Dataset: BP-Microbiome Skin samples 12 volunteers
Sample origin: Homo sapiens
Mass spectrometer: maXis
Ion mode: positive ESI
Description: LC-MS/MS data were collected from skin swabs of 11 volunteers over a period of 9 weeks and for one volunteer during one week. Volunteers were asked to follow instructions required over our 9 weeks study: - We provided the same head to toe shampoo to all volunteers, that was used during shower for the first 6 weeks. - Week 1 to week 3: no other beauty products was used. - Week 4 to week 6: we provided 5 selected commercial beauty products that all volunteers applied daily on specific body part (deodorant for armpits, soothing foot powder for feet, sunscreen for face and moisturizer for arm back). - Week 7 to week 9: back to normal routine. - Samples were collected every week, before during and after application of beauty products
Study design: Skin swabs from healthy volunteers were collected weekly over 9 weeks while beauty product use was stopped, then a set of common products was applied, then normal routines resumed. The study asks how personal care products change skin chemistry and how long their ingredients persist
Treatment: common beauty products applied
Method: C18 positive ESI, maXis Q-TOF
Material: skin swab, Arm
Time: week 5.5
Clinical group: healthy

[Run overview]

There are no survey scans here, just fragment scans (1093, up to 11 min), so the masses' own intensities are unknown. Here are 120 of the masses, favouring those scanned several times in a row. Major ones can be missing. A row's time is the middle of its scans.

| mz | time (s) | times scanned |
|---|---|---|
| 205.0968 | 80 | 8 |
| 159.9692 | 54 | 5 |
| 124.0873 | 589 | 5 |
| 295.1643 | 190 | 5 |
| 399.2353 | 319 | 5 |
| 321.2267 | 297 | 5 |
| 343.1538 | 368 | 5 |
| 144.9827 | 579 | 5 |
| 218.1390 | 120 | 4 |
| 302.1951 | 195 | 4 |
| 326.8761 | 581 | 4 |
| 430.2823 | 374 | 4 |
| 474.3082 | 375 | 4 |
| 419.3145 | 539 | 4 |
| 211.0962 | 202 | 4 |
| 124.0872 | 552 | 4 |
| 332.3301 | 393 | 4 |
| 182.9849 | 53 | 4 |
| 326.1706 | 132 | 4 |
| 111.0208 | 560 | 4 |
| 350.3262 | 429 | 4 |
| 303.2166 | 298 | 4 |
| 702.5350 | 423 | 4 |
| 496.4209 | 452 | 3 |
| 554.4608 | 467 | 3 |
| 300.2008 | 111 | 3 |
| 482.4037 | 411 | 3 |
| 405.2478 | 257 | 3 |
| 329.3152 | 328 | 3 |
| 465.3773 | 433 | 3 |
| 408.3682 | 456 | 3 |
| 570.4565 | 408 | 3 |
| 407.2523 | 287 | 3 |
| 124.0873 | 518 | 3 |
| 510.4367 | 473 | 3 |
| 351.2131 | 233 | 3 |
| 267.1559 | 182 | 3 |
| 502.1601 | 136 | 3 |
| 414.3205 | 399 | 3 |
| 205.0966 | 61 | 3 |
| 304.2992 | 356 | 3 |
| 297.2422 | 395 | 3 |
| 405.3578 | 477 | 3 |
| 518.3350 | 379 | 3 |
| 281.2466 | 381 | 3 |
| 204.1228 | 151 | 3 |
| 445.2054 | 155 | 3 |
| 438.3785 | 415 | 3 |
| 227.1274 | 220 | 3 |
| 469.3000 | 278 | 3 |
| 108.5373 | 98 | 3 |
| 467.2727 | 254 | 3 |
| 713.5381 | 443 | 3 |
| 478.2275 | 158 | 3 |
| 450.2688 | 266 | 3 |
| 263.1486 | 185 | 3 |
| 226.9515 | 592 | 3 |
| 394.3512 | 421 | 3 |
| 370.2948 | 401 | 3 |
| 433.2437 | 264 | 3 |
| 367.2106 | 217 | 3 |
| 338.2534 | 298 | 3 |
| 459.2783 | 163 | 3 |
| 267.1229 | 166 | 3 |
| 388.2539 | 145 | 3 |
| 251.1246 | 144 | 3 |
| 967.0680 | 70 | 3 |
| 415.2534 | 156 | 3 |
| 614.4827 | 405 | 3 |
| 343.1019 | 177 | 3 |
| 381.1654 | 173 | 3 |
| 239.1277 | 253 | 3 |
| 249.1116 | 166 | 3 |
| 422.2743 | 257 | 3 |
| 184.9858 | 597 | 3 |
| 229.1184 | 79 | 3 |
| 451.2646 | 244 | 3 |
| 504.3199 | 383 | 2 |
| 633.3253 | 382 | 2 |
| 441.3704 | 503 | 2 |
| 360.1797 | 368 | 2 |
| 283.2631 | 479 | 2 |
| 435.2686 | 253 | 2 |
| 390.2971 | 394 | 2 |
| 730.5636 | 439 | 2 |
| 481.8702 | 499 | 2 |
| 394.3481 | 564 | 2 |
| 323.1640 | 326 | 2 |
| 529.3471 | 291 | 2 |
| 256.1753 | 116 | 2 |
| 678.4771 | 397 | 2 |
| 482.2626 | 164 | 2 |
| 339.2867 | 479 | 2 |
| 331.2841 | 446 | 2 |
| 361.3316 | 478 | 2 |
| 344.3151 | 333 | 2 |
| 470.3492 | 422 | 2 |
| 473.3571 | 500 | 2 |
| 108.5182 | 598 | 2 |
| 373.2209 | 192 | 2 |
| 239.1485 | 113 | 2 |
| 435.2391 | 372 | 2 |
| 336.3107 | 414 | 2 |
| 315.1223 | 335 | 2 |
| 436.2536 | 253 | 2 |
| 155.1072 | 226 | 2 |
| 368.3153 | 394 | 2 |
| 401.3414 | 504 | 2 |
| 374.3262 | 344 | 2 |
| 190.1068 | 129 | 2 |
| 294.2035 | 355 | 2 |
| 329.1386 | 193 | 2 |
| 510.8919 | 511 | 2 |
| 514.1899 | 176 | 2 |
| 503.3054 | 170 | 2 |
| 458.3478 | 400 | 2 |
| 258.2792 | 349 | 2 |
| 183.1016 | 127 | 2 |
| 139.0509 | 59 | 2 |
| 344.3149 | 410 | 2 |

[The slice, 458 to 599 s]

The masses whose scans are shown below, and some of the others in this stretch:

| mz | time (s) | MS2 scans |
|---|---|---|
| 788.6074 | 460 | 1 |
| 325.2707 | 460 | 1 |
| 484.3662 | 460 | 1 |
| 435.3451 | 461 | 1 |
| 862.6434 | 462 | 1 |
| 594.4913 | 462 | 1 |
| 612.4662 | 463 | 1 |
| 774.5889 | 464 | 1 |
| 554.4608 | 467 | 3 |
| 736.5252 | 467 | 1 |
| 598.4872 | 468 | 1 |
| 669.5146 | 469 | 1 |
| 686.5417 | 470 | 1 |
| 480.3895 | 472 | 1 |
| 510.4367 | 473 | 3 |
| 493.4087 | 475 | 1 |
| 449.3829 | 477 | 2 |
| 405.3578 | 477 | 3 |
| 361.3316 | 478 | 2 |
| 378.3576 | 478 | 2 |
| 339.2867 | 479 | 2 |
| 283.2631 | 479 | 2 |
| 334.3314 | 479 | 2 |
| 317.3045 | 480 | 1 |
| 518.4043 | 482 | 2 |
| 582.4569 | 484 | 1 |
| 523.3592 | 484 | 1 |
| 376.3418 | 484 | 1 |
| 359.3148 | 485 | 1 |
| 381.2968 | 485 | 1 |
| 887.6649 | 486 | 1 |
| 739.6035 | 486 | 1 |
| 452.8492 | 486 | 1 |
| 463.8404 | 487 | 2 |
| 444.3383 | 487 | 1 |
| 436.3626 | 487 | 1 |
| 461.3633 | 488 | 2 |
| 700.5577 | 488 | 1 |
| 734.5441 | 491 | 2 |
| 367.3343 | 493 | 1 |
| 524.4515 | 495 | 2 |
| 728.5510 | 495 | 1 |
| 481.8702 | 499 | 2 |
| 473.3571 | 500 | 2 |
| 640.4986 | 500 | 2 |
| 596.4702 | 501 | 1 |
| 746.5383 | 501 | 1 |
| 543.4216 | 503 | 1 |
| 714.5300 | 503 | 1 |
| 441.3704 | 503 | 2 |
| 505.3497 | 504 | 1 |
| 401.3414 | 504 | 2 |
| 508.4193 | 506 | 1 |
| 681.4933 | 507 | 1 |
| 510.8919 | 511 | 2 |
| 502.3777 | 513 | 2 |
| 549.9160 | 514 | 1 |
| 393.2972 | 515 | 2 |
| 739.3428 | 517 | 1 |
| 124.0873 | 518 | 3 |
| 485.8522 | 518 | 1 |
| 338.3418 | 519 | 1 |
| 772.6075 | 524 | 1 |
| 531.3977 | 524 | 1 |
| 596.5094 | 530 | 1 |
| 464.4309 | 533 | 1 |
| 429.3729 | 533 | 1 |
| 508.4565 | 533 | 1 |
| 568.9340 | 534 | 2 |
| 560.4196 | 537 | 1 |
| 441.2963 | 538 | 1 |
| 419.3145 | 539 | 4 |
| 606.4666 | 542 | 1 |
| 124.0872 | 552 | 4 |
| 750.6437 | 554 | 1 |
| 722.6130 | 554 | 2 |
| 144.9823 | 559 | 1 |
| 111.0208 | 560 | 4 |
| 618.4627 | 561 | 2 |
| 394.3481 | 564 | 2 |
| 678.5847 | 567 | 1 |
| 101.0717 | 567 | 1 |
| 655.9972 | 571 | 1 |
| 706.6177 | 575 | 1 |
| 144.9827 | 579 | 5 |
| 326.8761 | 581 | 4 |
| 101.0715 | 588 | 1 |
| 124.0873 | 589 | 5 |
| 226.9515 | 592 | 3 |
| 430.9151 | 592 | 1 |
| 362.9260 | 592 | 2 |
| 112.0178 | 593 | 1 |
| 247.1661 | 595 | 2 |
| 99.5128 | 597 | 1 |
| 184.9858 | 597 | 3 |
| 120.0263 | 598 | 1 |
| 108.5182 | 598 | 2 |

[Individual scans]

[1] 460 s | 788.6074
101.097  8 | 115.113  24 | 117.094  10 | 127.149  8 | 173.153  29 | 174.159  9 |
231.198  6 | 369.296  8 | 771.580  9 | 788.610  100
Ion formula probably C40H86NO13+. Another ion of the same compound would help confirm this. Estimated probability 0.66.
Annotated peaks:
- 101.097 C6H13O+
- 115.113 C7H15O+
- 127.149 C9H19+
- 173.153 C10H21O2+
- 369.296 C22H41O4+
- 771.580 C40H83O13+ (NH3 lost)
- 788.610 C40H86NO13+ (precursor)

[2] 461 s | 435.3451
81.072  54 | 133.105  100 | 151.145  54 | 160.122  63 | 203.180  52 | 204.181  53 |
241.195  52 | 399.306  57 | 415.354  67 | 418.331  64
Formula: undetermined. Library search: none.

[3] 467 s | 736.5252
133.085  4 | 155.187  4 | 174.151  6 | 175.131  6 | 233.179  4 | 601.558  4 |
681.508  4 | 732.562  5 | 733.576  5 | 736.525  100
Ion formula probably C36H75NNaO12+. Another ion of the same compound would help confirm this.

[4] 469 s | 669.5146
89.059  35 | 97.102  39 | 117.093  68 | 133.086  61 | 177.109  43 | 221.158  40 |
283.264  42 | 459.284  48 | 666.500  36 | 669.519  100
Ion formula probably C35H73O11+. Another ion of the same compound would help confirm this. Much of the strong signal is not assigned to this ion.

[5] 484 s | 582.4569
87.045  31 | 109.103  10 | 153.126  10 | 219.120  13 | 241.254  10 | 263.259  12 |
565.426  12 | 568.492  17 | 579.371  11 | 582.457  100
Ion formula probably C30H64NO9+. The call may need more than this one scan.

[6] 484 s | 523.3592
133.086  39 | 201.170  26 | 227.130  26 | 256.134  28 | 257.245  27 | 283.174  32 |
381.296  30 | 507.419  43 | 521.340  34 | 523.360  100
The ion is C28H52NaO7+. Another ion of the same compound would help confirm this. Much of the strong signal is not assigned to this ion.

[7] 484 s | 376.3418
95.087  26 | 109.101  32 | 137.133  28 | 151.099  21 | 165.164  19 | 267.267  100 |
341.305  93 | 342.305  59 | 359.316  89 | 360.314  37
Ion formula probably C21H46NO4+. Estimated probability 0.59.
Annotated peaks:
- 95.087 C7H11+
- 109.101 C8H13+
- 137.133 C10H17+
- 165.164 C12H21+
- 267.267 C18H35O+
- 341.305 C21H41O3+ (H2O + NH3 lost)
- 359.316 C21H43O4+ (NH3 lost)
- 360.314 C20H42NO4+ (CH4 lost)

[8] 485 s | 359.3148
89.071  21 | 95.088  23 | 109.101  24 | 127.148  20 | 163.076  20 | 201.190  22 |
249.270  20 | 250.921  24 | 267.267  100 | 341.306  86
The ion is C21H43O4+. Much of the strong signal is not assigned to this ion.

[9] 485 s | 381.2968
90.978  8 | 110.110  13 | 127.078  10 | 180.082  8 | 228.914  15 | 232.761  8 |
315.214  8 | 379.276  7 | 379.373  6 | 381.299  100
The ion is C21H42NaO4+. Another ion of the same compound would help confirm this.

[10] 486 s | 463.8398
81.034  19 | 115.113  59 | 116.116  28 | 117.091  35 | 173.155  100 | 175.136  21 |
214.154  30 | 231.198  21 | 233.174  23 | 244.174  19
By mass alone: 173.155 C10H21O2+, 115.113 C7H15O+. Formula: undetermined. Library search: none.

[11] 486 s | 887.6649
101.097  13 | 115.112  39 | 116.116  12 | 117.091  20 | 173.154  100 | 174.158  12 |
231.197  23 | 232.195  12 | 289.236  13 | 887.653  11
Ion formula probably C46H95O15+. Estimated probability 0.64.
Possible structures for C46H94O15 [M+H]+ (probability):
- CCCCOCC(C)OCC(C)OCC(C)OCC(C)OCC(C)OCC(C)OCC(C)OCC(C)OCC(C)OCC(C)OCC(C)OCC(C)OCC(C)OCC(C)O: 37%
- CCCCOC(C)COC(C)COC(C)COC(C)COC(C)COC(C)COC(C)COC(C)COC(C)COC(C)COC(C)COC(C)COC(C)COC(C)CO: 14%
- something else: 49%
Annotated peaks:
- 101.097 C6H13O+
- 115.112 C7H15O+
- 117.091 C6H13O2+
- 173.154 C10H21O2+
- 231.197 C13H27O3+
- 289.236 C16H33O4+

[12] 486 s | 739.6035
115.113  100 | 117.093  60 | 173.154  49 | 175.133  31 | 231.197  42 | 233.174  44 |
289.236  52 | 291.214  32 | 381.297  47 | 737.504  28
Ion formula probably C42H84NaO8+. Another ion of the same compound would help confirm this.

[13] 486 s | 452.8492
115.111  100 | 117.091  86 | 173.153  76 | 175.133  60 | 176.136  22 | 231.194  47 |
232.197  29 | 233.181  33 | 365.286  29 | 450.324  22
Formula: undetermined. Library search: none.

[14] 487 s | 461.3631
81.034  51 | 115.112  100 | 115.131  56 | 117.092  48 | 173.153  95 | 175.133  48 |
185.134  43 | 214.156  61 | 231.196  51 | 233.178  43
Ion formula probably C29H49O4+. A better scan would help confirm this. Much of the strong signal is not assigned to this ion.

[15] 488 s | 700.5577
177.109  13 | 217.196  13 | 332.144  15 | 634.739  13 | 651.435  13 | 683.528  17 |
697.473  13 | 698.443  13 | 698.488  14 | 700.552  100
Ion formula probably C36H78NO11+. A better scan would help confirm this.

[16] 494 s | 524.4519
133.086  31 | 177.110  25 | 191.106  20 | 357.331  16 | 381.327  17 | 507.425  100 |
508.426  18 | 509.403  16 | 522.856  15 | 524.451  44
Ion formula probably C28H62NO7+.

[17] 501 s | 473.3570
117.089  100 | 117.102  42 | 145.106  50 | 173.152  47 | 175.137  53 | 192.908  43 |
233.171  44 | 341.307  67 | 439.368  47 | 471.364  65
Mass differences fit H2S to 439.368. By mass alone: 117.102 C5H13N2O+. Formula: undetermined. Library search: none.

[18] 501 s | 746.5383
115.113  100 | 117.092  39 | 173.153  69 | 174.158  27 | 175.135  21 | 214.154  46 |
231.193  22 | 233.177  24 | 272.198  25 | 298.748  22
By mass alone: 117.092 C6H13O2+, 115.113 C7H15O+. Formula: undetermined. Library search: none.

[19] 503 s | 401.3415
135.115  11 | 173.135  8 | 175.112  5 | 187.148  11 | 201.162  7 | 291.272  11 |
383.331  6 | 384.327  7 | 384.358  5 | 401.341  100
Ion formula probably C27H45O2+.

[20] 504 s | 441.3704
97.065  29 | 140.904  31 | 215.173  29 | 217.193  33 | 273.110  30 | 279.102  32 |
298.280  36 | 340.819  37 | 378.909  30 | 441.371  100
Ion formula probably C30H49O2+. A better scan would help confirm this. Much of the strong signal is not assigned to this ion.

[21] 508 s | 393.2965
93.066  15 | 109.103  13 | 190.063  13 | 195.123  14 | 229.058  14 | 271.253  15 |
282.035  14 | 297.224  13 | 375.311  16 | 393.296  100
Ion formula probably C22H42NaO4+. Another ion of the same compound would help confirm this. Much of the strong signal is not assigned to this ion.

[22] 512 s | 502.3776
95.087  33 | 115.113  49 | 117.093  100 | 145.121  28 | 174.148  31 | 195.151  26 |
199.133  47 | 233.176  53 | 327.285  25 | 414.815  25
By mass alone: 115.113 C7H15O+, 95.087 C7H11+. Formula: undetermined. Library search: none.

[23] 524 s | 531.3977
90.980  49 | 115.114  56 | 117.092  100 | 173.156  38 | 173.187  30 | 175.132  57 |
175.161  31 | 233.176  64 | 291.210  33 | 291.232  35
By mass alone: 117.092 C6H13O2+. Formula: undetermined. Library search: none.

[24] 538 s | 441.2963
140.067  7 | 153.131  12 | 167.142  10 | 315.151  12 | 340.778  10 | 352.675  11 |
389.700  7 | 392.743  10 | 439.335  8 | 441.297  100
The ion is C26H42NaO4+. Another ion of the same compound would help confirm this.

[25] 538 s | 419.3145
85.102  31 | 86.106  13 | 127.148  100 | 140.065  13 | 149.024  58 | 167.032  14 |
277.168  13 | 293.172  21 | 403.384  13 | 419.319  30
Ion C26H43O4+, likely [M+H]+ of C26H42O4; structure open. Estimated probability 0.81. Likely class: Benzene and substituted derivatives.
Possible structures for C26H42O4 [M+H]+ (probability):
- Diisononyl phthalate, CC(C)CCCCCCOC(=O)c1ccccc1C(=O)OCCCCCCC(C)C: 9%
- bis(4,5-dimethylheptyl) benzene-1,2-dicarboxylate, CCC(C)C(C)CCCOC(=O)c1ccccc1C(=O)OCCCC(C)C(C)CC: 4%
- Octyl decyl phthalate, CCCCCCCCCCOC(=O)c1ccccc1C(=O)OCCCCCCCC: 4%
- bis(2,6-dimethylheptan-4-yl) benzene-1,3-dicarboxylate, CC(C)CC(CC(C)C)OC(=O)c1cccc(C(=O)OC(CC(C)C)CC(C)C)c1: 3%
- Bis(3,5,5-trimethylhexyl) phthalate, CC(CCOC(=O)c1ccccc1C(=O)OCCC(C)CC(C)(C)C)CC(C)(C)C: 3%
- something else: 77%
Annotated peaks:
- 85.102 C6H13+
- 127.148 C9H19+
- 149.024 C8H5O3+
- 167.032 C8H7O4+
- 293.172 C17H25O4+ (C9H18 lost)
- 419.319 C26H43O4+ (precursor)

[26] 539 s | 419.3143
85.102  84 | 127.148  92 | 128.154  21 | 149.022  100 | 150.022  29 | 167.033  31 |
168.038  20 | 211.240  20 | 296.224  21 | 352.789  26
The ion is C26H43O4+.

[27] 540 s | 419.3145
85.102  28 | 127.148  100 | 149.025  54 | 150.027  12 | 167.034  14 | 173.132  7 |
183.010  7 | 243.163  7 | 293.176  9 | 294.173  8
[M+H]+ of C26H42O4; a weak lead is Diisononyl phthalate, CC(C)CCCCCCOC(=O)c1ccccc1C(=O)OCCCCCCC(C)C or something close to it. Estimated probability 0.60. Likely class: Benzene and substituted derivatives.
Possible structures for C26H42O4 [M+H]+ (probability):
- Diisononyl phthalate, CC(C)CCCCCCOC(=O)c1ccccc1C(=O)OCCCCCCC(C)C: 41%
- Bis(3,5,5-trimethylhexyl) phthalate, CC(CCOC(=O)c1ccccc1C(=O)OCCC(C)CC(C)(C)C)CC(C)(C)C: 6%
- Di(2,6-dimethyl-4-heptyl) phthalate, CC(C)CC(CC(C)C)OC(=O)c1ccccc1C(=O)OC(CC(C)C)CC(C)C: 3%
- bis(4,6-dimethylheptyl) benzene-1,2-dicarboxylate, CC(C)CC(C)CCCOC(=O)c1ccccc1C(=O)OCCCC(C)CC(C)C: 3%
- something else: 47%
Annotated peaks:
- 85.102 C6H13+
- 127.148 C9H19+
- 167.034 C8H7O4+
- 173.132 C13H17+
- 293.176 C17H25O4+ (C9H18 lost)

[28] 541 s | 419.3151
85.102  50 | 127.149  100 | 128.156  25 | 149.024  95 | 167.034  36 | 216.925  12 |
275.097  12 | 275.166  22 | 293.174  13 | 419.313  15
[M+H]+ of C26H42O4; a weak lead is Diisononyl phthalate, CC(C)CCCCCCOC(=O)c1ccccc1C(=O)OCCCCCCC(C)C or something close to it. Estimated probability 0.61. Likely class: Benzene and substituted derivatives.
Possible structures for C26H42O4 [M+H]+ (probability):
- Diisononyl phthalate, CC(C)CCCCCCOC(=O)c1ccccc1C(=O)OCCCCCCC(C)C: 42%
- Bis(3,5,5-trimethylhexyl) phthalate, CC(CCOC(=O)c1ccccc1C(=O)OCCC(C)CC(C)(C)C)CC(C)(C)C: 6%
- Di(2,6-dimethyl-4-heptyl) phthalate, CC(C)CC(CC(C)C)OC(=O)c1ccccc1C(=O)OC(CC(C)C)CC(C)C: 3%
- bis(4,6-dimethylheptyl) benzene-1,2-dicarboxylate, CC(C)CC(C)CCCOC(=O)c1ccccc1C(=O)OCCCC(C)CC(C)C: 3%
- something else: 46%
Annotated peaks:
- 85.102 C6H13+
- 127.149 C9H19+
- 149.024 C8H5O3+
- 167.034 C8H7O4+
- 275.166 C17H23O3+ (C9H20O lost)
- 293.174 C17H25O4+ (C9H18 lost)
- 419.313 C26H43O4+ (precursor)

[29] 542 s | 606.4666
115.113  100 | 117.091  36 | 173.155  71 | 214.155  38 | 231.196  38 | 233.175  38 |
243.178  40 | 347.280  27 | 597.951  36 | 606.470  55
By mass alone: 173.155 C10H21O2+, 115.113 C7H15O+. Formula: undetermined. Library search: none.

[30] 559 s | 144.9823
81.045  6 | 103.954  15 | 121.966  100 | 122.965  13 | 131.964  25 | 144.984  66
Reads as inorganic or metal-containing ion. Estimated probability 0.80.

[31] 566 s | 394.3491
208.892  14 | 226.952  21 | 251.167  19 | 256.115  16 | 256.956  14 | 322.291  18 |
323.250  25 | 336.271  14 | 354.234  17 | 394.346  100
The ion is C28H44N+. A better scan would help confirm this. Much of the strong signal is not assigned to this ion.

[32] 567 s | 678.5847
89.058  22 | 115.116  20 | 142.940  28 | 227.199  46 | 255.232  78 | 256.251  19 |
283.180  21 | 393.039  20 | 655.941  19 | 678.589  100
By mass alone: 89.058 C4H9O2+. Possible markers: 89.058 (polyethylene glycol unit). Formula: undetermined. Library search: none.

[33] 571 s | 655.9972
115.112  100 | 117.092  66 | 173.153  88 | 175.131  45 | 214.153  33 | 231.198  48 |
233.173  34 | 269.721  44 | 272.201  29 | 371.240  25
Formula: undetermined. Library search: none.

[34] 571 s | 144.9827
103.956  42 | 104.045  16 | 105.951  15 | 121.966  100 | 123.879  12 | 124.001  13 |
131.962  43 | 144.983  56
Reads as inorganic or metal-containing ion. Estimated probability 0.80.

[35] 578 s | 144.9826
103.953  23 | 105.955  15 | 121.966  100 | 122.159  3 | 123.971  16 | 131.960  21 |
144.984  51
Ion formula probably C5H2N2NaS+. A better scan would help confirm this. Much of the strong signal is not assigned to this ion.

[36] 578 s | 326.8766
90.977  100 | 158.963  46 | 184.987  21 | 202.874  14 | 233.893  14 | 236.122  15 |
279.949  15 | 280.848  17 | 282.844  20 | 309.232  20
Reads as inorganic or metal-containing ion. A better scan would help confirm this. Estimated probability 0.78.

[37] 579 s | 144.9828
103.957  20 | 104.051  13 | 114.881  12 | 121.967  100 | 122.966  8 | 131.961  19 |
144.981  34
Ion formula probably C5H2N2NaS+. A better scan would help confirm this. Much of the strong signal is not assigned to this ion.

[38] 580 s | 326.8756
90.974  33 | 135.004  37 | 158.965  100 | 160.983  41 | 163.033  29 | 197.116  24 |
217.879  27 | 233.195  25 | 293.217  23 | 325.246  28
Reads as inorganic or metal-containing ion. A better scan would help confirm this. Estimated probability 0.78.

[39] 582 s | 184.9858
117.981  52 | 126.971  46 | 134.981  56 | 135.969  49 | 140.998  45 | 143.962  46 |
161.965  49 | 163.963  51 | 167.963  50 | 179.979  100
Reads as inorganic or metal-containing ion. A better scan would help confirm this. Estimated probability 0.78.

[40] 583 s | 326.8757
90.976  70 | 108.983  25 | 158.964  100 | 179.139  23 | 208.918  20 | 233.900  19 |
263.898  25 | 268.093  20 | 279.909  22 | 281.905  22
Reads as inorganic or metal-containing ion. A better scan would help confirm this. Estimated probability 0.77.

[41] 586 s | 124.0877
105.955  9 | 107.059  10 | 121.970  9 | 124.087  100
Ion formula probably C6H10N3+. A better scan would help confirm this.

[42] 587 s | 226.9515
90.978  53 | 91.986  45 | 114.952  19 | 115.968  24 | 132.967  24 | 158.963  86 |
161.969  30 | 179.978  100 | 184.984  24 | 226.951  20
Reads as salt cluster ion. A better scan would help confirm this. Estimated probability 0.78.

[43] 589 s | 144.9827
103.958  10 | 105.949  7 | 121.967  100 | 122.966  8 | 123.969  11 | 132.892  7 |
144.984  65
Reads as inorganic or metal-containing ion. Estimated probability 0.80.

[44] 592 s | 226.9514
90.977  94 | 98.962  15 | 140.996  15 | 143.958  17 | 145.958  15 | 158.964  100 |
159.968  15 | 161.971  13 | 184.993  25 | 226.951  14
Reads as salt cluster ion. Estimated probability 0.80.

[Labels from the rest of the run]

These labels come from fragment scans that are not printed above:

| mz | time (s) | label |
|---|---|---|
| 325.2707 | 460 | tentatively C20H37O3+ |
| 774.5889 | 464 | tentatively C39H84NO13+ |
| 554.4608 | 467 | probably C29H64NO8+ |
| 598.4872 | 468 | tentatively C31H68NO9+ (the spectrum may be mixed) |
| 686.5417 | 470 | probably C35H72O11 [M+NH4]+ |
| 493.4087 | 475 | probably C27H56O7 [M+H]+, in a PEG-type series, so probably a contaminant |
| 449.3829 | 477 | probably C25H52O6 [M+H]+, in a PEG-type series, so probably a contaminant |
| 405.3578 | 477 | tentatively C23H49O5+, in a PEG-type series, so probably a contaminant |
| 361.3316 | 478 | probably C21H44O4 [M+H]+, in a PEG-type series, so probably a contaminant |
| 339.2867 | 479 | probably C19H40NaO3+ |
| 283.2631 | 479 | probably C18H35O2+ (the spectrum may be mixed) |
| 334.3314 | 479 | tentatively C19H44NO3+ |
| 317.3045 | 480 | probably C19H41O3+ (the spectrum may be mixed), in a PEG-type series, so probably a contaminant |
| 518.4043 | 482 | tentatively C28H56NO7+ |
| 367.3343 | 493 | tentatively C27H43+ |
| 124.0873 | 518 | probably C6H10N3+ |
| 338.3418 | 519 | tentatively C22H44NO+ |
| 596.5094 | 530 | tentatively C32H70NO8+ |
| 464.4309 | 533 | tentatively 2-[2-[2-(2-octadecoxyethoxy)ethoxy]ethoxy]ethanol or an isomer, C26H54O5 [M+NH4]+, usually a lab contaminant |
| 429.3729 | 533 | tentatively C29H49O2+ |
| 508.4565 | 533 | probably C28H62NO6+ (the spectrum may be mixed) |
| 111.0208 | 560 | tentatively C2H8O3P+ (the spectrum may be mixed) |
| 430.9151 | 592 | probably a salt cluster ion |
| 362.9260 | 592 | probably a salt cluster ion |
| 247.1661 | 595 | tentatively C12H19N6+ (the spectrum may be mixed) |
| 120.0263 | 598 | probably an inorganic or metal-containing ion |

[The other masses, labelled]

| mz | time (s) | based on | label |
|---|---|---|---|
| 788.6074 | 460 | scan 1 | tentatively C40H86NO13+ |
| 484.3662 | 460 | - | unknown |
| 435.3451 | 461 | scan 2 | unknown |
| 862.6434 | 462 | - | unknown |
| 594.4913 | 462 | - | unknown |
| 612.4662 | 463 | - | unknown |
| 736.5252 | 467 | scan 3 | tentatively C36H75NNaO12+ |
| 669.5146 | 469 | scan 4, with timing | probably [M+H]+ of the molecule that gives 686.5417 (C35H72O11) |
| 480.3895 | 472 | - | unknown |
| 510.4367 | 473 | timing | probably [M+NH4]+ of the molecule that gives 493.4087 (C27H56O7), in a PEG-type series, so probably a contaminant |
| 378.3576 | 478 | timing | probably [M+NH4]+ of the molecule that gives 361.3316 (C21H44O4), in a PEG-type series, so probably a contaminant |
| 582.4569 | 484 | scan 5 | tentatively C30H64NO9+ |
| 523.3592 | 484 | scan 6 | probably C28H52NaO7+ (the spectrum may be mixed) |
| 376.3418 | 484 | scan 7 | tentatively C21H46NO4+ |
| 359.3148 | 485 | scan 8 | probably C21H43O4+ (the spectrum may be mixed) |
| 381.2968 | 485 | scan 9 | probably C21H42NaO4+ |
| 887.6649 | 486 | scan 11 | tentatively C46H95O15+ |
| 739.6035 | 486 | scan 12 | tentatively C42H84NaO8+ |
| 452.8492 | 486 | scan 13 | unknown |
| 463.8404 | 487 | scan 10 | unknown |
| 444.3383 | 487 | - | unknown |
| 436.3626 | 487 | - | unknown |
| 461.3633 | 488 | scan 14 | tentatively C29H49O4+ (the spectrum may be mixed) |
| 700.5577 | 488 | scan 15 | tentatively C36H78NO11+ |
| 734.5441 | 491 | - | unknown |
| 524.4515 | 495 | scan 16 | tentatively C28H62NO7+ |
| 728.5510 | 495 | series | likely an ethoxylated polymer, in a series 44.026 Da apart in neutral mass |
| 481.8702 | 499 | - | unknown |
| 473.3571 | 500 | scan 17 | unknown |
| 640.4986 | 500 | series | likely an ethoxylated polymer, in a series 44.026 Da apart in neutral mass |
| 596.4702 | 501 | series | likely an ethoxylated polymer, in a series 44.026 Da apart in neutral mass |
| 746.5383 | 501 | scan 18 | unknown |
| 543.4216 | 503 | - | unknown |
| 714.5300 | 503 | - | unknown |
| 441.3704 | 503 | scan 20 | tentatively C30H49O2+ (the spectrum may be mixed) |
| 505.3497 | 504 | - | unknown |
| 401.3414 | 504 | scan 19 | tentatively C27H45O2+ |
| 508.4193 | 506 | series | likely an ethoxylated polymer, in a series 44.026 Da apart in neutral mass |
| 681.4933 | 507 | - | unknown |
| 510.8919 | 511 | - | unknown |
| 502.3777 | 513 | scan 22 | unknown |
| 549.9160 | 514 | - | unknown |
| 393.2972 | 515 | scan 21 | tentatively C22H42NaO4+ (the spectrum may be mixed) |
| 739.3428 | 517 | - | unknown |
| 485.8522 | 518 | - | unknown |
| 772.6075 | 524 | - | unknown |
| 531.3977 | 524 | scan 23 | unknown |
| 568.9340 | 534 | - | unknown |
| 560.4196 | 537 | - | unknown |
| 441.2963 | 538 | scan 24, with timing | probably [M+Na]+ of the molecule that gives 419.3145 (tentatively Diisononyl phthalate or an isomer), usually a lab contaminant |
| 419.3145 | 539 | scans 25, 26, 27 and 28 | tentatively Diisononyl phthalate or an isomer, C26H42O4 [M+H]+, usually a lab contaminant |
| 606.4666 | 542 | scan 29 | unknown |
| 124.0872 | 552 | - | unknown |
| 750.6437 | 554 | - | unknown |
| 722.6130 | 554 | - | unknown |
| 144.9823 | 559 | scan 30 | probably an inorganic or metal-containing ion |
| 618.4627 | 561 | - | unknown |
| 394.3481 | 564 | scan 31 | probably C28H44N+ (the spectrum may be mixed) |
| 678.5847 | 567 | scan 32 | unknown |
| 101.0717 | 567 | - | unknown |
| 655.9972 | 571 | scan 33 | unknown |
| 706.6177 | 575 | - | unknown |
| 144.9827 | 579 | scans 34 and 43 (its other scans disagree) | probably an inorganic or metal-containing ion |
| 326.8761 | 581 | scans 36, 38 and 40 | probably an inorganic or metal-containing ion |
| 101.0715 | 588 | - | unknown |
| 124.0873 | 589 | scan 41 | tentatively C6H10N3+ |
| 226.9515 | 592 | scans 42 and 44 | probably a salt cluster ion |
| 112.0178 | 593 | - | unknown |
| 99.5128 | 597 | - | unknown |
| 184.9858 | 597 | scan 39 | probably an inorganic or metal-containing ion |
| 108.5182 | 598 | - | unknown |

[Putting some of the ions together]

- At 470 s, 2 masses probably come from one molecule, C35H72O11: 686.5417 [M+NH4]+ and 669.5146 [M+H]+.
- At 475 s, 2 masses probably come from one molecule, C27H56O7, in a PEG-type series, so probably a contaminant: 493.4087 [M+H]+ and 510.4367 [M+NH4]+.
- At 478 s, 2 masses probably come from one molecule, C21H44O4, in a PEG-type series, so probably a contaminant: 361.3316 [M+H]+ and 378.3576 [M+NH4]+.
- At 539 s, 2 masses probably come from one molecule, tentatively Diisononyl phthalate or an isomer (C26H42O4), usually a lab contaminant: 419.3145 [M+H]+ and 441.2963 [M+Na]+.